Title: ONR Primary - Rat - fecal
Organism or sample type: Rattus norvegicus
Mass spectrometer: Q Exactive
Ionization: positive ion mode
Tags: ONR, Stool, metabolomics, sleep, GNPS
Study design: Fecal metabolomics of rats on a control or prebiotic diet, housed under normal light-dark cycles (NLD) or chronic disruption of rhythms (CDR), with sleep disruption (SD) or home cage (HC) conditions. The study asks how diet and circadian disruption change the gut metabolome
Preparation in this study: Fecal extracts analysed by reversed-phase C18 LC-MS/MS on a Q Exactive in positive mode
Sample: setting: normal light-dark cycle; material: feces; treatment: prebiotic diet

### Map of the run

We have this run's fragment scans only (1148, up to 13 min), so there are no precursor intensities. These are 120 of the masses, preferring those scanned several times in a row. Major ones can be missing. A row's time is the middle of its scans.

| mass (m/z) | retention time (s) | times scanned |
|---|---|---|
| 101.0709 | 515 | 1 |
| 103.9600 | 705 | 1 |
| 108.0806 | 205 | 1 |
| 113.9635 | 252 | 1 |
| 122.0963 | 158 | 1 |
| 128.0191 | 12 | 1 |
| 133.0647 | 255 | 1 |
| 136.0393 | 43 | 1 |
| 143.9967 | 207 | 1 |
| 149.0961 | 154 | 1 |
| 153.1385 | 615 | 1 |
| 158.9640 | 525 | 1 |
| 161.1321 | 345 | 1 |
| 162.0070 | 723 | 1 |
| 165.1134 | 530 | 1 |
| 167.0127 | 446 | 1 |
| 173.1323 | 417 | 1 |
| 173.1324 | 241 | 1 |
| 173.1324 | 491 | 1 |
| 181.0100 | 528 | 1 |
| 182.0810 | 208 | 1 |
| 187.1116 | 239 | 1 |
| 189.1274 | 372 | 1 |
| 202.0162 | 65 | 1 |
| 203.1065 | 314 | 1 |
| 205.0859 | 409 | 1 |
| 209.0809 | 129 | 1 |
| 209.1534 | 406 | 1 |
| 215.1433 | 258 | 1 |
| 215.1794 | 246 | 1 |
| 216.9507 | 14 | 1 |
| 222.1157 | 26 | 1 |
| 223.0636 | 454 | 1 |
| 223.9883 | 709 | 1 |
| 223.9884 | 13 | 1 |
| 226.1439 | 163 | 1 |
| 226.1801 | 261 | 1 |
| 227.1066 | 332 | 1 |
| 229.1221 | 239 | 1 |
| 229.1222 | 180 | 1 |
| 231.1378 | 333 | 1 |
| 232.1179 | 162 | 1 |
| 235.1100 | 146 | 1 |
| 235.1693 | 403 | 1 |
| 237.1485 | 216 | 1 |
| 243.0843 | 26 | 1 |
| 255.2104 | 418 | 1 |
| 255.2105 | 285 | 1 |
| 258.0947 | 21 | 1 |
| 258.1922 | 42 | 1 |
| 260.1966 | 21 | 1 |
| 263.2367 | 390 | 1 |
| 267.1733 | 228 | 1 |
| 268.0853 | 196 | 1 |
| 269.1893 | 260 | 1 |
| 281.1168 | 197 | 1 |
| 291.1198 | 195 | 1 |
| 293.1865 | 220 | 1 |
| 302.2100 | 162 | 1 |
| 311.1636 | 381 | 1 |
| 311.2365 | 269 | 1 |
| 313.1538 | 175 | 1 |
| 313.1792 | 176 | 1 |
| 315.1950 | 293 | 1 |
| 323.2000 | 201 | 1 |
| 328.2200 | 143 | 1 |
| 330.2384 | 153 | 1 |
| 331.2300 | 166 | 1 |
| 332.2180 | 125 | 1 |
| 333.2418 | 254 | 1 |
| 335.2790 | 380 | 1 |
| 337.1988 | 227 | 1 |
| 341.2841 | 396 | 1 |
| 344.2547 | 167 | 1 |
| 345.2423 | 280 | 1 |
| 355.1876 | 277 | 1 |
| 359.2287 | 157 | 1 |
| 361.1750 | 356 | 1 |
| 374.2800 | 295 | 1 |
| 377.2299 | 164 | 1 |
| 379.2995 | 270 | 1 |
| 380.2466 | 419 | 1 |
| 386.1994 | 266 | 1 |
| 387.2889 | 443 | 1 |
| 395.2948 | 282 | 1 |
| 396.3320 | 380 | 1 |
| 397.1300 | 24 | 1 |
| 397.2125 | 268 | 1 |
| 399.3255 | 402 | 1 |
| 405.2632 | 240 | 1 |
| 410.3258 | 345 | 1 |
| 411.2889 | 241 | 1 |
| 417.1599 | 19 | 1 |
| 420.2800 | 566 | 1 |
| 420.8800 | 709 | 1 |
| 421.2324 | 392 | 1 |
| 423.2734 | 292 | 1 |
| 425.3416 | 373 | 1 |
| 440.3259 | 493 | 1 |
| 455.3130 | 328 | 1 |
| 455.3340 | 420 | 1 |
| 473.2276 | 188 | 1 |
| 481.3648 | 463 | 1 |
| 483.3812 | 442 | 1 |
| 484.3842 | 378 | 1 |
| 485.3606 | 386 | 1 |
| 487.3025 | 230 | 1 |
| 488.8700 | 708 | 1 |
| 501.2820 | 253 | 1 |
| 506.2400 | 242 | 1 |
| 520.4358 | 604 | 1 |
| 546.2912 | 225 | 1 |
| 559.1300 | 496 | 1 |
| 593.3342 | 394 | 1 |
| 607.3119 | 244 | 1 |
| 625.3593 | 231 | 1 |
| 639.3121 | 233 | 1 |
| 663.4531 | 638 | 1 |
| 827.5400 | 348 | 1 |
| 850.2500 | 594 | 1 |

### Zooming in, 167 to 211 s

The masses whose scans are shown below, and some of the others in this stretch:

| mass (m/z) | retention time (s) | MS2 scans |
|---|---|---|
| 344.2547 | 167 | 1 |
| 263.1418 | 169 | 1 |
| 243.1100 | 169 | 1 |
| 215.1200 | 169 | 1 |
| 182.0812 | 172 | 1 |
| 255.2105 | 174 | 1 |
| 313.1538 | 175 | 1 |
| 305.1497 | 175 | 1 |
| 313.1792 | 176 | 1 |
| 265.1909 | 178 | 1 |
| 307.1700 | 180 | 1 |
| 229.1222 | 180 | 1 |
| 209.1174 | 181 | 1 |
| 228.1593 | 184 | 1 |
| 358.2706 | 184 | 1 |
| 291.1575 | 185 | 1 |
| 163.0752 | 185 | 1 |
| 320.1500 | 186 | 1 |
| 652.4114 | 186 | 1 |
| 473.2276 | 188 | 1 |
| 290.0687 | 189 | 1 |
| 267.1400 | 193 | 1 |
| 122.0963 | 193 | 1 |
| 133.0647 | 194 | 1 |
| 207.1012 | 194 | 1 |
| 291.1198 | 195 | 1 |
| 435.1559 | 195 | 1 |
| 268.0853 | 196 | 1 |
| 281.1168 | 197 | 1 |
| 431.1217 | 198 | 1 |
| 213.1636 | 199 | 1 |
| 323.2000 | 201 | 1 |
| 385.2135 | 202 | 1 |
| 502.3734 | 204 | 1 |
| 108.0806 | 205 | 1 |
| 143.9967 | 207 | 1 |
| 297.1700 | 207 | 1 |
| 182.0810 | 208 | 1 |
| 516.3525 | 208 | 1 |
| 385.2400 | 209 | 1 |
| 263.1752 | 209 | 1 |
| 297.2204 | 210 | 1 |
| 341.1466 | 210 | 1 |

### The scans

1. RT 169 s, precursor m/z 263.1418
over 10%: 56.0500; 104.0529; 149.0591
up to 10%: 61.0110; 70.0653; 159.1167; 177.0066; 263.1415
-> Likely formula C11H22N2O3S ([M+H]+, ion C11H23N2O3S+). Confidence 0.96.
Peak assignments: m/z 56.0500 C3H6N+ | m/z 61.0110 C2H5S+ | m/z 70.0653 C4H8N+ | m/z 104.0529 C4H10NS+ | m/z 263.1415 precursor

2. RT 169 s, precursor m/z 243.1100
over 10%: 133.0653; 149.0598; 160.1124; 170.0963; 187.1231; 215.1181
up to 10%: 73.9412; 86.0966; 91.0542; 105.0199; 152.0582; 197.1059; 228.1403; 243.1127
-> Likely formula C14H14N2O2 ([M+H]+, ion C14H15N2O2+). Confidence 0.86.
Peak assignments: m/z 91.0542 C7H7+ | m/z 133.0653 C9H9O+ | m/z 149.0598 C9H9O2+ | m/z 160.1124 C11H14N+ | m/z 170.0963 C12H12N+ | m/z 187.1231 C12H15N2+ | m/z 215.1181 C13H15N2O+ | m/z 243.1127 precursor

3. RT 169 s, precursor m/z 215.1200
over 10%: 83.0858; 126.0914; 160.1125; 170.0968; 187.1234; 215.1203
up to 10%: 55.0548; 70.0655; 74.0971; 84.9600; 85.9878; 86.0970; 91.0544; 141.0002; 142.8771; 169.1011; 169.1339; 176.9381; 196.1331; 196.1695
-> Fragments with one fitting formula: 170.0968 C12H12N+, 169.1339 C9H17N2O+, 160.1125 C11H14N+, 126.0914 C7H12NO+, 91.0544 C7H7+, 86.0970 C5H12N+, 83.0858 C6H11+, 74.0971 C4H12N+, 70.0655 C4H8N+, 55.0548 C4H7+. Formula: undetermined. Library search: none.

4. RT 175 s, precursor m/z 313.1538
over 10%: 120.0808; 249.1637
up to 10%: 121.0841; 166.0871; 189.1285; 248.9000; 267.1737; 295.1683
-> Likely Phe-Phe, NC(Cc1ccccc1)C(=O)NC(Cc1ccccc1)C(=O)O or a close isomer (C18H20N2O3, [M+H]+). Confidence 0.84.
Peak assignments: m/z 120.0808 C8H10N+ | m/z 166.0871 C9H12NO2+

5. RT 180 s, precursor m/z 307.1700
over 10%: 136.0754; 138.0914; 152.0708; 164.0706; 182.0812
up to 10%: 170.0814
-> Formula: undetermined. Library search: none.

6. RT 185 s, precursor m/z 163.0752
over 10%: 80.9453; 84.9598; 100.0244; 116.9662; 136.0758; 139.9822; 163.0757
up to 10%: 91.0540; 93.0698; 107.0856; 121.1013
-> Tentative composition C10H11O2+. Much of the strong signal is not assigned to this ion.

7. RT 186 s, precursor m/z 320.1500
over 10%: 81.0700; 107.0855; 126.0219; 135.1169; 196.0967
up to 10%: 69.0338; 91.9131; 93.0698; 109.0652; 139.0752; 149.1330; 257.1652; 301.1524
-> Fragments with one fitting formula: 135.1169 C10H15+, 107.0855 C8H11+, 81.0700 C6H9+, 69.0338 C4H5O+. Formula: undetermined. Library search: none.

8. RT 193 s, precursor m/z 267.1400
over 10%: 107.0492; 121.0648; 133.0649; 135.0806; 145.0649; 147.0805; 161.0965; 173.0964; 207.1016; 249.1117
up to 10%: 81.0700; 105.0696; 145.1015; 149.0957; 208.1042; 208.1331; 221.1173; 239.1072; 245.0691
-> Fragments with one fitting formula: 135.0806 C9H11O+, 121.0648 C8H9O+, 107.0492 C7H7O+. Formula: undetermined. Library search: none.

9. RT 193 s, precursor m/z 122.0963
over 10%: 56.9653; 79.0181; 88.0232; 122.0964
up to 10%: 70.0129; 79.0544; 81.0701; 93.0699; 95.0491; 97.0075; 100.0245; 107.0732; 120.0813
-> Ion formula C8H12N+; adduct and structure open. This scan alone may not settle the call.

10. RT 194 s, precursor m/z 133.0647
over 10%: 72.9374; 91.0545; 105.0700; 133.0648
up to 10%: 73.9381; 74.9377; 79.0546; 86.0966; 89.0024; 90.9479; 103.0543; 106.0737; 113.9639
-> Ion formula C9H9O+; adduct and structure open. This scan alone may not settle the call. Confidence 0.98.
Chance of each structure: 0.05 indan-2-one, O=C1Cc2ccccc2C1 as [M+H]+ | 0.05 Phenylacetylcarbinol, CC(=O)C(O)c1ccccc1 as [M+H-H2O]+ | 0.90 something else
Peak assignments: m/z 79.0546 C6H7+ | m/z 91.0545 C7H7+ | m/z 103.0543 C8H7+ | m/z 105.0700 C8H9+ | m/z 133.0648 precursor

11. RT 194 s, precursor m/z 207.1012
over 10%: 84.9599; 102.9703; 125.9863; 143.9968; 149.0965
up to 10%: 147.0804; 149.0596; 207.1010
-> Reads as calcium adduct ion (CaC6H19N2O3+). Confidence 0.75.

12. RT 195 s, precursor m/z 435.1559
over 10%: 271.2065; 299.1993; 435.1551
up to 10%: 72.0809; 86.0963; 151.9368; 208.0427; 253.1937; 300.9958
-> Likely formula C19H28N2O6S ([M+Na]+, ion C19H28N2NaO6S+). This scan alone may not settle the call. Confidence 0.83.
Chance of each structure for C19H28N2O6S [M+Na]+: 0.13 CC(C)(CO)C(O)C(=O)NCCC(=O)NCCSC(=O)C(O)c1ccccc1 (in silico) | 0.04 CC(C)(CO)C(O)C(=O)NCCC(=O)NCCSC(=O)Cc1ccc(O)cc1 (in silico) | 0.83 something else
Peak assignments: m/z 72.0809 C4H10N+ | m/z 86.0963 C5H12N+ | m/z 208.0427 C10H10NO2S+ | m/z 299.1993 C18H28NaO2+ | m/z 435.1551 precursor

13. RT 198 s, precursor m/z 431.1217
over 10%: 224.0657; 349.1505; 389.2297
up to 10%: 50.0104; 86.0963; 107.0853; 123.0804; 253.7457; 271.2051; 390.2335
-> Fragments with one fitting formula: 123.0804 C8H11O+, 107.0853 C8H11+, 86.0963 C5H12N+. Formula: undetermined. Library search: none.

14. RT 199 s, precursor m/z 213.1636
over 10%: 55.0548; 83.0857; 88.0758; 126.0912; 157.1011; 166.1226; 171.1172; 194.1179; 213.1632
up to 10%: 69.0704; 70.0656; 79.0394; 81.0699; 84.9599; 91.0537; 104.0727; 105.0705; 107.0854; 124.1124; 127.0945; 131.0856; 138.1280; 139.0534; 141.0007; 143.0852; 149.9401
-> Losses from the precursor: C3H6 to 171.1172, C4H8 to 157.1011. Fragments with one fitting formula: 171.1172 C13H15+, 157.1011 C12H13+, 143.0852 C11H11+, 131.0856 C10H11+, 107.0854 C8H11+, 105.0705 C8H9+, 91.0537 C7H7+, 83.0857 C6H11+, 81.0699 C6H9+, 69.0704 C5H9+, 55.0548 C4H7+. Formula: undetermined. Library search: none.

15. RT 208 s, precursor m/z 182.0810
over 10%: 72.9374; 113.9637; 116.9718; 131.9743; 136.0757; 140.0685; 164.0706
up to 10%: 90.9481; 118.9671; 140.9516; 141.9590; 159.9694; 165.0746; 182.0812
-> Likely formula C9H11NO3 ([M+H]+, ion C9H12NO3+). Confidence 0.86.
Chance of each structure for C9H11NO3 [M+H]+: 0.13 Tyrosine, NC(Cc1ccc(O)cc1)C(=O)O | 0.87 something else
Peak assignments: m/z 136.0757 C8H10NO+ | m/z 164.0706 C9H10NO2+ | m/z 182.0812 precursor

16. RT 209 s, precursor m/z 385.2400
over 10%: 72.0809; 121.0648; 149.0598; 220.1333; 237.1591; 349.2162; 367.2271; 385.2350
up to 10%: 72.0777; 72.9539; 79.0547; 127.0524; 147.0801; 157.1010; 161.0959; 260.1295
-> Fragments with one fitting formula: 157.1010 C12H13+, 121.0648 C8H9O+, 79.0547 C6H7+, 72.0809 C4H10N+. Formula: undetermined. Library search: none.

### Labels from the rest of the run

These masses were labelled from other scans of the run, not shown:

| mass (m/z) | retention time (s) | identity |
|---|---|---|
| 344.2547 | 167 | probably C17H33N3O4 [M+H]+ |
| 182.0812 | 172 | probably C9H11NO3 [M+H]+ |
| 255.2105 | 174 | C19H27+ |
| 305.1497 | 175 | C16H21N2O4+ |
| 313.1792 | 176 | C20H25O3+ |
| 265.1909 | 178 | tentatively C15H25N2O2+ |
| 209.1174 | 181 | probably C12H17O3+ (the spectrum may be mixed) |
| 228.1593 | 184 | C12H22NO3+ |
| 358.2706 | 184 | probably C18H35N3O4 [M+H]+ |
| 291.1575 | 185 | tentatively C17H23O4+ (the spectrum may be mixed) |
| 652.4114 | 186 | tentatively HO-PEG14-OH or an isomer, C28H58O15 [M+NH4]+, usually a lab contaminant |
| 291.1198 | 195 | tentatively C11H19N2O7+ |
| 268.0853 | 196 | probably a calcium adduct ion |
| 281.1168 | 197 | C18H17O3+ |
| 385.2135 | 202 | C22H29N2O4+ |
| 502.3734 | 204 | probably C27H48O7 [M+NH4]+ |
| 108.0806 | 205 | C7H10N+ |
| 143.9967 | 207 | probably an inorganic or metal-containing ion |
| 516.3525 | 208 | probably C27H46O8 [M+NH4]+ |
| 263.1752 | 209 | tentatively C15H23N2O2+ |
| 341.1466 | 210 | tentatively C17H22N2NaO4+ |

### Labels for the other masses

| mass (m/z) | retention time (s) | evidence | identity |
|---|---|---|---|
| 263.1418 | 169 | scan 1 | probably C11H22N2O3S [M+H]+ |
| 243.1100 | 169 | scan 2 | probably C14H14N2O2 [M+H]+ |
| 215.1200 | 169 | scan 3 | unknown |
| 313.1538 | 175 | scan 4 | likely Phe-Phe or an isomer, C18H20N2O3 [M+H]+ |
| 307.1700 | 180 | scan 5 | unknown |
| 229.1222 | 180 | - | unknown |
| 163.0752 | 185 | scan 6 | tentatively C10H11O2+ (the spectrum may be mixed) |
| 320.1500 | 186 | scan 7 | unknown |
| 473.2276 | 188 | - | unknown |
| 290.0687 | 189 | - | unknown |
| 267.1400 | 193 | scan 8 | unknown |
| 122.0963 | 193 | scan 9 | probably C8H12N+ |
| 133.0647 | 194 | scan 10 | probably C9H9O+ |
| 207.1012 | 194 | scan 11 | probably a calcium adduct ion |
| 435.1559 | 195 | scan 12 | probably C19H28N2O6S [M+Na]+ |
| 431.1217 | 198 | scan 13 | unknown |
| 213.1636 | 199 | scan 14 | unknown |
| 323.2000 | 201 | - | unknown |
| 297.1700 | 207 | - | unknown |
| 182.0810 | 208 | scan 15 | probably C9H11NO3 [M+H]+ |
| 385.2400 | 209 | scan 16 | unknown |
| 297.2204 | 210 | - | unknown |